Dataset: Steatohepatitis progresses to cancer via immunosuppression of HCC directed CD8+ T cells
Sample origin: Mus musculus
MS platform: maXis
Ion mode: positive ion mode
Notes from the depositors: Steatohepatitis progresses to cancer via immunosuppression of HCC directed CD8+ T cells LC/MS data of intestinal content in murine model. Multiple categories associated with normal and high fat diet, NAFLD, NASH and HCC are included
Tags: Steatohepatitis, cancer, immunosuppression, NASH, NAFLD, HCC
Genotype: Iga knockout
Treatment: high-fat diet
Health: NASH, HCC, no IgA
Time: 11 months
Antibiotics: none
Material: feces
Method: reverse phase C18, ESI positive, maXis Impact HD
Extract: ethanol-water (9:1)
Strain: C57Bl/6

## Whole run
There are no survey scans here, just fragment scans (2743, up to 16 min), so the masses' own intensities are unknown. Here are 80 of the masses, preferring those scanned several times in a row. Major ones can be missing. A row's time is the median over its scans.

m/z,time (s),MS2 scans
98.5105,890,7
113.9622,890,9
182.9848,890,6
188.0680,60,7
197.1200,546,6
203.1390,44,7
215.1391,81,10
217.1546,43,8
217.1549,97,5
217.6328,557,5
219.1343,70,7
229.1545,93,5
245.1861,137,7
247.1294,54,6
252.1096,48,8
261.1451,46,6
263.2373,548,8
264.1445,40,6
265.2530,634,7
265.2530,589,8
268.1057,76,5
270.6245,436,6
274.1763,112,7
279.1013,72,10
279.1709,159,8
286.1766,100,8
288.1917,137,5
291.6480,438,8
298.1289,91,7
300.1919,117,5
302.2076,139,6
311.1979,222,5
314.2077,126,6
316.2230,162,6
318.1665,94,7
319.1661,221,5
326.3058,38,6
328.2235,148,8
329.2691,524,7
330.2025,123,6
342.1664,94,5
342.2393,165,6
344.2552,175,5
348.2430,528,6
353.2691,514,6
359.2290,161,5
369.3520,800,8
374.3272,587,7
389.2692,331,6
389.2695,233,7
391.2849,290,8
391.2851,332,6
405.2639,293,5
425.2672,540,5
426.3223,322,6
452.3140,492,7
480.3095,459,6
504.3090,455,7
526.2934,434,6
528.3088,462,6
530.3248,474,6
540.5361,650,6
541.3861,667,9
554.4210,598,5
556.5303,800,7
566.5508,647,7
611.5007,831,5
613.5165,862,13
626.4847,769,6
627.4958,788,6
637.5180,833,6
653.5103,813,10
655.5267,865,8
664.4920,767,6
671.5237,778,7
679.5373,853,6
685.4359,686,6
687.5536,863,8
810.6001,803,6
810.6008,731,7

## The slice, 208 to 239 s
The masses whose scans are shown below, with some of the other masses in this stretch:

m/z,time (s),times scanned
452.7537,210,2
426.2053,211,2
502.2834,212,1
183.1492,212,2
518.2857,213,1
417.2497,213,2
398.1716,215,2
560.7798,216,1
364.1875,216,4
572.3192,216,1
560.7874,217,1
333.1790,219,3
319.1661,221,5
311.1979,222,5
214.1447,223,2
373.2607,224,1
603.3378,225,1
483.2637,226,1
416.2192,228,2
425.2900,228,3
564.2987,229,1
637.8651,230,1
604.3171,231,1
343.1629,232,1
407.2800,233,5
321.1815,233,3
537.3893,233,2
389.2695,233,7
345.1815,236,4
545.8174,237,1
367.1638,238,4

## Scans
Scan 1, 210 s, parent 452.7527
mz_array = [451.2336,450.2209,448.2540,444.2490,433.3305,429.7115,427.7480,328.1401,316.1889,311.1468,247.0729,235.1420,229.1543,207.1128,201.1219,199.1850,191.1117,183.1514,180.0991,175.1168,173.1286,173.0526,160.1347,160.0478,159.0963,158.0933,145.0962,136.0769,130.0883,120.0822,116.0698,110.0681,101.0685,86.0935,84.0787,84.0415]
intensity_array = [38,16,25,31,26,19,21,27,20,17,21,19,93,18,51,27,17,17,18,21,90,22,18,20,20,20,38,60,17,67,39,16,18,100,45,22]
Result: Small ions: 145.0962 C6H13N2O2+, 116.0698 C5H10NO2+.

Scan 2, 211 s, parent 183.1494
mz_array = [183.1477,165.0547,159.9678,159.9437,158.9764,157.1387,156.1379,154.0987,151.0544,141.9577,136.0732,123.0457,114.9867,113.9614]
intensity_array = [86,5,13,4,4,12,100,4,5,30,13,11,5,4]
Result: Likely formula C10H18N2O ([M+H]+, ion C10H19N2O+). This scan alone may not settle the call. Estimated probability 0.92.
Peak formulas, by exact mass: m/z 156.1379 C9H18NO+ (HCN lost); m/z 183.1477 C10H19N2O+ (precursor)

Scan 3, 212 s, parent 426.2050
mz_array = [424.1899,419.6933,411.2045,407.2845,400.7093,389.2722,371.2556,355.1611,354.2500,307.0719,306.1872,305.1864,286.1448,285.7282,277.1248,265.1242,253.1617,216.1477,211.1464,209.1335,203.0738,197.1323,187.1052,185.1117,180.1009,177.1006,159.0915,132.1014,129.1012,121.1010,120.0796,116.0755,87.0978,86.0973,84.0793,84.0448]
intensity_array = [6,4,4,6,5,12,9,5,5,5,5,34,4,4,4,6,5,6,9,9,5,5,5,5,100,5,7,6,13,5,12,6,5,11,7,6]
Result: Small ions: 159.0915 C10H11N2+, 132.1014 C6H14NO2+, 84.0448 C4H6NO+.

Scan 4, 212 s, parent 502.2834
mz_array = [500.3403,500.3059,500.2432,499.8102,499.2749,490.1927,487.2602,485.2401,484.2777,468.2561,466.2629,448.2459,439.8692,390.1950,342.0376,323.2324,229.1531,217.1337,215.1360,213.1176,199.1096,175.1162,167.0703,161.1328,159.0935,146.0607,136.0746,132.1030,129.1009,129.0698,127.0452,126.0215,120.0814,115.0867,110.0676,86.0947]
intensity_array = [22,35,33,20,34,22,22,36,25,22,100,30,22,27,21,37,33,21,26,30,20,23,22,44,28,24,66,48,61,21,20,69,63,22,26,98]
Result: [M+H]+ of C25H43NO7S; a weak lead is CC(CC(=O)NCCS(=O)(=O)O)C1CCC2C3C(O)CC4CC(O)CCC4(C)C3CC(O)C12C or something close to it.

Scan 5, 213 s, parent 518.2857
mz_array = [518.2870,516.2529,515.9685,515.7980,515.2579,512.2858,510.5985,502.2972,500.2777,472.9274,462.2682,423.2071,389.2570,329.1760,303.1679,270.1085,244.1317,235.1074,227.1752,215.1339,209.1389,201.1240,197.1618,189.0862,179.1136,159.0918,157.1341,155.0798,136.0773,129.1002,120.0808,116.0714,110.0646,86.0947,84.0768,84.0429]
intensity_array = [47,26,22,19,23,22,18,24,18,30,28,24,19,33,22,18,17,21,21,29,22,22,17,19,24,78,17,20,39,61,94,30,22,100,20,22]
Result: Small ions: 159.0918 C10H11N2+, 120.0808 C8H10N+.

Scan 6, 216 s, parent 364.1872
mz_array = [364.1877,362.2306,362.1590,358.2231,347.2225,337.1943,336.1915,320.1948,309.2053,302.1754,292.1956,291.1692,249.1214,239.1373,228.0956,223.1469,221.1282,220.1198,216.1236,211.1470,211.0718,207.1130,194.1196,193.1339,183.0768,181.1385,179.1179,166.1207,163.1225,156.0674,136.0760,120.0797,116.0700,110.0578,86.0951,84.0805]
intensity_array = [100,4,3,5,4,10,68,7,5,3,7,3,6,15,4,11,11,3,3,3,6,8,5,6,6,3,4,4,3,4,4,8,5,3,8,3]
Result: Ion formula C18H26N3O5+; adduct and structure open. This scan alone may not settle the call. Estimated probability 0.90.
Peak formulas, by exact mass: m/z 84.0805 C5H10N+; m/z 116.0700 C5H10NO2+; m/z 120.0797 C8H10N+; m/z 136.0760 C8H10NO+; m/z 163.1225 C10H15N2+; m/z 179.1179 C10H15N2O+; m/z 183.0768 C8H11N2O3+; m/z 193.1339 C11H17N2O+; m/z 207.1130 C11H15N2O2+; m/z 211.1470 C16H19+; m/z 221.1282 C12H17N2O2+; m/z 223.1469 C17H19+; m/z 239.1373 C12H19N2O3+; m/z 291.1692 C16H23N2O3+ (C2H3NO2 lost); m/z 320.1948 C17H26N3O3+ (CO2 lost); m/z 336.1915 C17H26N3O4+ (CO lost); m/z 364.1877 C18H26N3O5+ (precursor)

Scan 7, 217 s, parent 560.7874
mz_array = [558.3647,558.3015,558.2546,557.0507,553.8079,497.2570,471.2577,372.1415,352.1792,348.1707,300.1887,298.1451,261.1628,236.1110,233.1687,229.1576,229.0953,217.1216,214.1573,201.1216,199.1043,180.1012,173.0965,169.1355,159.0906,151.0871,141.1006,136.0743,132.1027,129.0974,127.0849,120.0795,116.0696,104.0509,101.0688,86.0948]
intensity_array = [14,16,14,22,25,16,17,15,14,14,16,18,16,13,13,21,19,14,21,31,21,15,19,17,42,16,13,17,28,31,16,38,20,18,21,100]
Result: Small ions: 159.0906 C10H11N2+, 116.0696 C5H10NO2+.

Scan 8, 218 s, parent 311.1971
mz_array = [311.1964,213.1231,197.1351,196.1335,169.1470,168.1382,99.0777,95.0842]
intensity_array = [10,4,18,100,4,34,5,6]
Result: Likely formula C16H26N2O4 ([M+H]+, ion C16H27N2O4+). Estimated probability 0.78. Class: Carboxylic acids and derivatives.
Candidates for C16H26N2O4 [M+H]+, with the chance of each: CC(C)(C)CC(=O)N1CCCC1C(=O)N1CCC(C(=O)O)C1, p=13%; CCCCCC(=O)N1CCCC1C(=O)N1CCCC1C(=O)O (in silico), p=6%; something else, p=81%
Peak formulas, by exact mass: m/z 168.1382 C10H18NO+; m/z 196.1335 C11H18NO2+; m/z 213.1231 C10H17N2O3+ (C6H10O lost); m/z 311.1964 C16H27N2O4+ (precursor)

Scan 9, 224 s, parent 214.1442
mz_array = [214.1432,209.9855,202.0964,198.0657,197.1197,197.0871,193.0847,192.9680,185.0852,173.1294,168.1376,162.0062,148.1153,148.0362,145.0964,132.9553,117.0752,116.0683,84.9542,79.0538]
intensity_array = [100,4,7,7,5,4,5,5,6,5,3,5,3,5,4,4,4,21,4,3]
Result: Best ion formula, uncertain: C11H20NO3+.

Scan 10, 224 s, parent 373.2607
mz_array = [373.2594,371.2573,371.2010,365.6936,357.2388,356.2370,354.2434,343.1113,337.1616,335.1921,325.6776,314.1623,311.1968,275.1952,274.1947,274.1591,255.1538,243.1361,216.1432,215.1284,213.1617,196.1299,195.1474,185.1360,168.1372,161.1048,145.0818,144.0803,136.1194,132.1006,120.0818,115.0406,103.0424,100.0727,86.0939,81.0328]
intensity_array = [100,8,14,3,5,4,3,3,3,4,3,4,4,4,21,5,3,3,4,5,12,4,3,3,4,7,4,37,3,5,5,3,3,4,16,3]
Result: Ion formula C21H33N4O2+; adduct and structure open. This scan alone may not settle the call.

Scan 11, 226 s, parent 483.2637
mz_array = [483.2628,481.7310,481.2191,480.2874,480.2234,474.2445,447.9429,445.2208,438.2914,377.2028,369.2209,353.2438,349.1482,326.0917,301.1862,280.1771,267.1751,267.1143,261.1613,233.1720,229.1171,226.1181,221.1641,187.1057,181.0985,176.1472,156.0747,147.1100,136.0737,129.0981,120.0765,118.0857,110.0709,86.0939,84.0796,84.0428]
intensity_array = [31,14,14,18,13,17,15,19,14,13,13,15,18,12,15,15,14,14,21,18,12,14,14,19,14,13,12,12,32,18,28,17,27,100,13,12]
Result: Small ions: 118.0857 C5H12NO2+, 110.0709 C5H8N3+.

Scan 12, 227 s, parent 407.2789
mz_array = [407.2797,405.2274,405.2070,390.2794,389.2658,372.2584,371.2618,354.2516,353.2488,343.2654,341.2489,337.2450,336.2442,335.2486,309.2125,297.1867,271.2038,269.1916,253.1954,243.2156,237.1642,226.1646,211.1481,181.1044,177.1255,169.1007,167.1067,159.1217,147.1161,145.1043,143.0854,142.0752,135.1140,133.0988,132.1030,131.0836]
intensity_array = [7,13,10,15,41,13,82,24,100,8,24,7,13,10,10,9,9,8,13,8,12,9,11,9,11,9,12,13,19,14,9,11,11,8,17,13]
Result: Ion formula C24H39O5+; adduct and structure open.

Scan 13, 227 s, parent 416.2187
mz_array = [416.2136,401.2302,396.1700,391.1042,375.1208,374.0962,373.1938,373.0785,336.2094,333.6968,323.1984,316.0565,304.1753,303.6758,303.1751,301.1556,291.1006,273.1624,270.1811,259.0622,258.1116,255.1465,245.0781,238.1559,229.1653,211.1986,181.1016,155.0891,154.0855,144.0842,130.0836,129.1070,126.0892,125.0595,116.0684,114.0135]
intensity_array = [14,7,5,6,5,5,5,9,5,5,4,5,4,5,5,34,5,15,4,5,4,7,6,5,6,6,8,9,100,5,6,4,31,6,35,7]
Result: Best ion formula, uncertain: C22H30N3O5+. Estimated probability 0.55.
Peak formulas, by exact mass: m/z 125.0595 C7H9O2+; m/z 154.0855 C8H12NO2+; m/z 181.1016 C14H13+; m/z 258.1116 C15H16NO3+; m/z 270.1811 C13H24N3O3+; m/z 273.1624 C21H21+; m/z 291.1006 C19H15O3+; m/z 301.1556 C20H19N3+•; m/z 416.2136 C22H30N3O5+ (precursor)

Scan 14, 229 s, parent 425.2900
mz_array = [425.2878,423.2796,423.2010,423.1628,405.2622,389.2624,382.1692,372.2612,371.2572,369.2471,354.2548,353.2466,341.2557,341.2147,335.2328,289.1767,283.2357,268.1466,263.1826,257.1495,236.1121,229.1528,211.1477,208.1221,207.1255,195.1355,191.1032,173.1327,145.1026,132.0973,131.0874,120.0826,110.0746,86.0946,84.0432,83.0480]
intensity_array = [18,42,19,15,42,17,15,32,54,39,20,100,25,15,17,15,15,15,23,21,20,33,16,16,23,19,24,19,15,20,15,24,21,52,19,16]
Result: Neutral losses: 3 H2O to 371.2572. Small ions: 173.1327 C13H17+.

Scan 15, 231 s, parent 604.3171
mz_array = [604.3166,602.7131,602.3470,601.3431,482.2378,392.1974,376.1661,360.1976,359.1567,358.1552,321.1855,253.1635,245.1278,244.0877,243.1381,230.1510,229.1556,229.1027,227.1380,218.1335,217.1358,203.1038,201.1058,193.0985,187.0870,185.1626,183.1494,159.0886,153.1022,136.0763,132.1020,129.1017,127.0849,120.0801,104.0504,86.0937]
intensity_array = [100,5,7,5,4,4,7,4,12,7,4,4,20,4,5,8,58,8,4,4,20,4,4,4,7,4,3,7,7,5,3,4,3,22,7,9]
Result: Small ions: 153.1022 C8H13N2O+, 132.1020 C6H14NO2+, 120.0801 C8H10N+.

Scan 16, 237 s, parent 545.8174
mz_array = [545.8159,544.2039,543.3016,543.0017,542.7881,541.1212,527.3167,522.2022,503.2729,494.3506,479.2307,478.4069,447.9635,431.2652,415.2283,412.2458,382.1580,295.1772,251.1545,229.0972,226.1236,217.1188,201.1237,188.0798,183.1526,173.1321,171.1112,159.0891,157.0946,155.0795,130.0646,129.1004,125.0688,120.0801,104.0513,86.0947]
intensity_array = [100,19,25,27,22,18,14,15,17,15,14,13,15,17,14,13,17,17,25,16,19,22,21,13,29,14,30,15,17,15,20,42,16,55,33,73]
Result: Small ions: 173.1321 C13H17+, 130.0646 C9H8N+, 120.0801 C8H10N+.

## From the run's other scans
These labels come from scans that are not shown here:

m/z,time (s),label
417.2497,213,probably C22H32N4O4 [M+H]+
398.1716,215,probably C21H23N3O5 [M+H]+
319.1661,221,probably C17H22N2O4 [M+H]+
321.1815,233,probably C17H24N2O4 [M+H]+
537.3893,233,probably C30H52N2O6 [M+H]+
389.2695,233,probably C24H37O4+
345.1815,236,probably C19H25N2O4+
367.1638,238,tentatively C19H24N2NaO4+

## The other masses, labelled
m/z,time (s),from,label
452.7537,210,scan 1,not assigned
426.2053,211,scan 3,not assigned
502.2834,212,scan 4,"tentatively CC(CC(=O)NCCS(=O)(=O)O)C1CCC2C3C(O)CC4CC(O)CCC4(C)C3CC(O)C12C or an isomer, C25H43NO7S [M+H]+"
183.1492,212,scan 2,probably C10H18N2O [M+H]+
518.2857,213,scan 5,not assigned
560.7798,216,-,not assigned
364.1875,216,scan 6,probably C18H26N3O5+
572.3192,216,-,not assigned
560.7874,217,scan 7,not assigned
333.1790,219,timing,probably [M+Na]+ of the molecule that gives 311.1979 (C16H26N2O4)
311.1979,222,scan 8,probably C16H26N2O4 [M+H]+
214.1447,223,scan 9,tentatively C11H20NO3+
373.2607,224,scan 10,probably C21H33N4O2+
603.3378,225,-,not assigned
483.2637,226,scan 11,not assigned
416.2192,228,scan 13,tentatively C22H30N3O5+
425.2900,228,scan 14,not assigned
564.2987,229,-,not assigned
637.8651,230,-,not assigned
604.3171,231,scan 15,not assigned
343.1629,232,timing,probably [M+Na]+ of the molecule that gives 321.1815 (C17H24N2O4)
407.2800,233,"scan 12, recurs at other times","probably C24H39O5+ (perhaps background, or a peak's tail)"
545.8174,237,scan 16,not assigned

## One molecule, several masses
- At 222 s, 2 masses probably come from one molecule, C16H26N2O4: 311.1979 [M+H]+ and 333.1790 [M+Na]+.
- At 233 s, 2 masses probably come from one molecule, C17H24N2O4: 321.1815 [M+H]+ and 343.1629 [M+Na]+.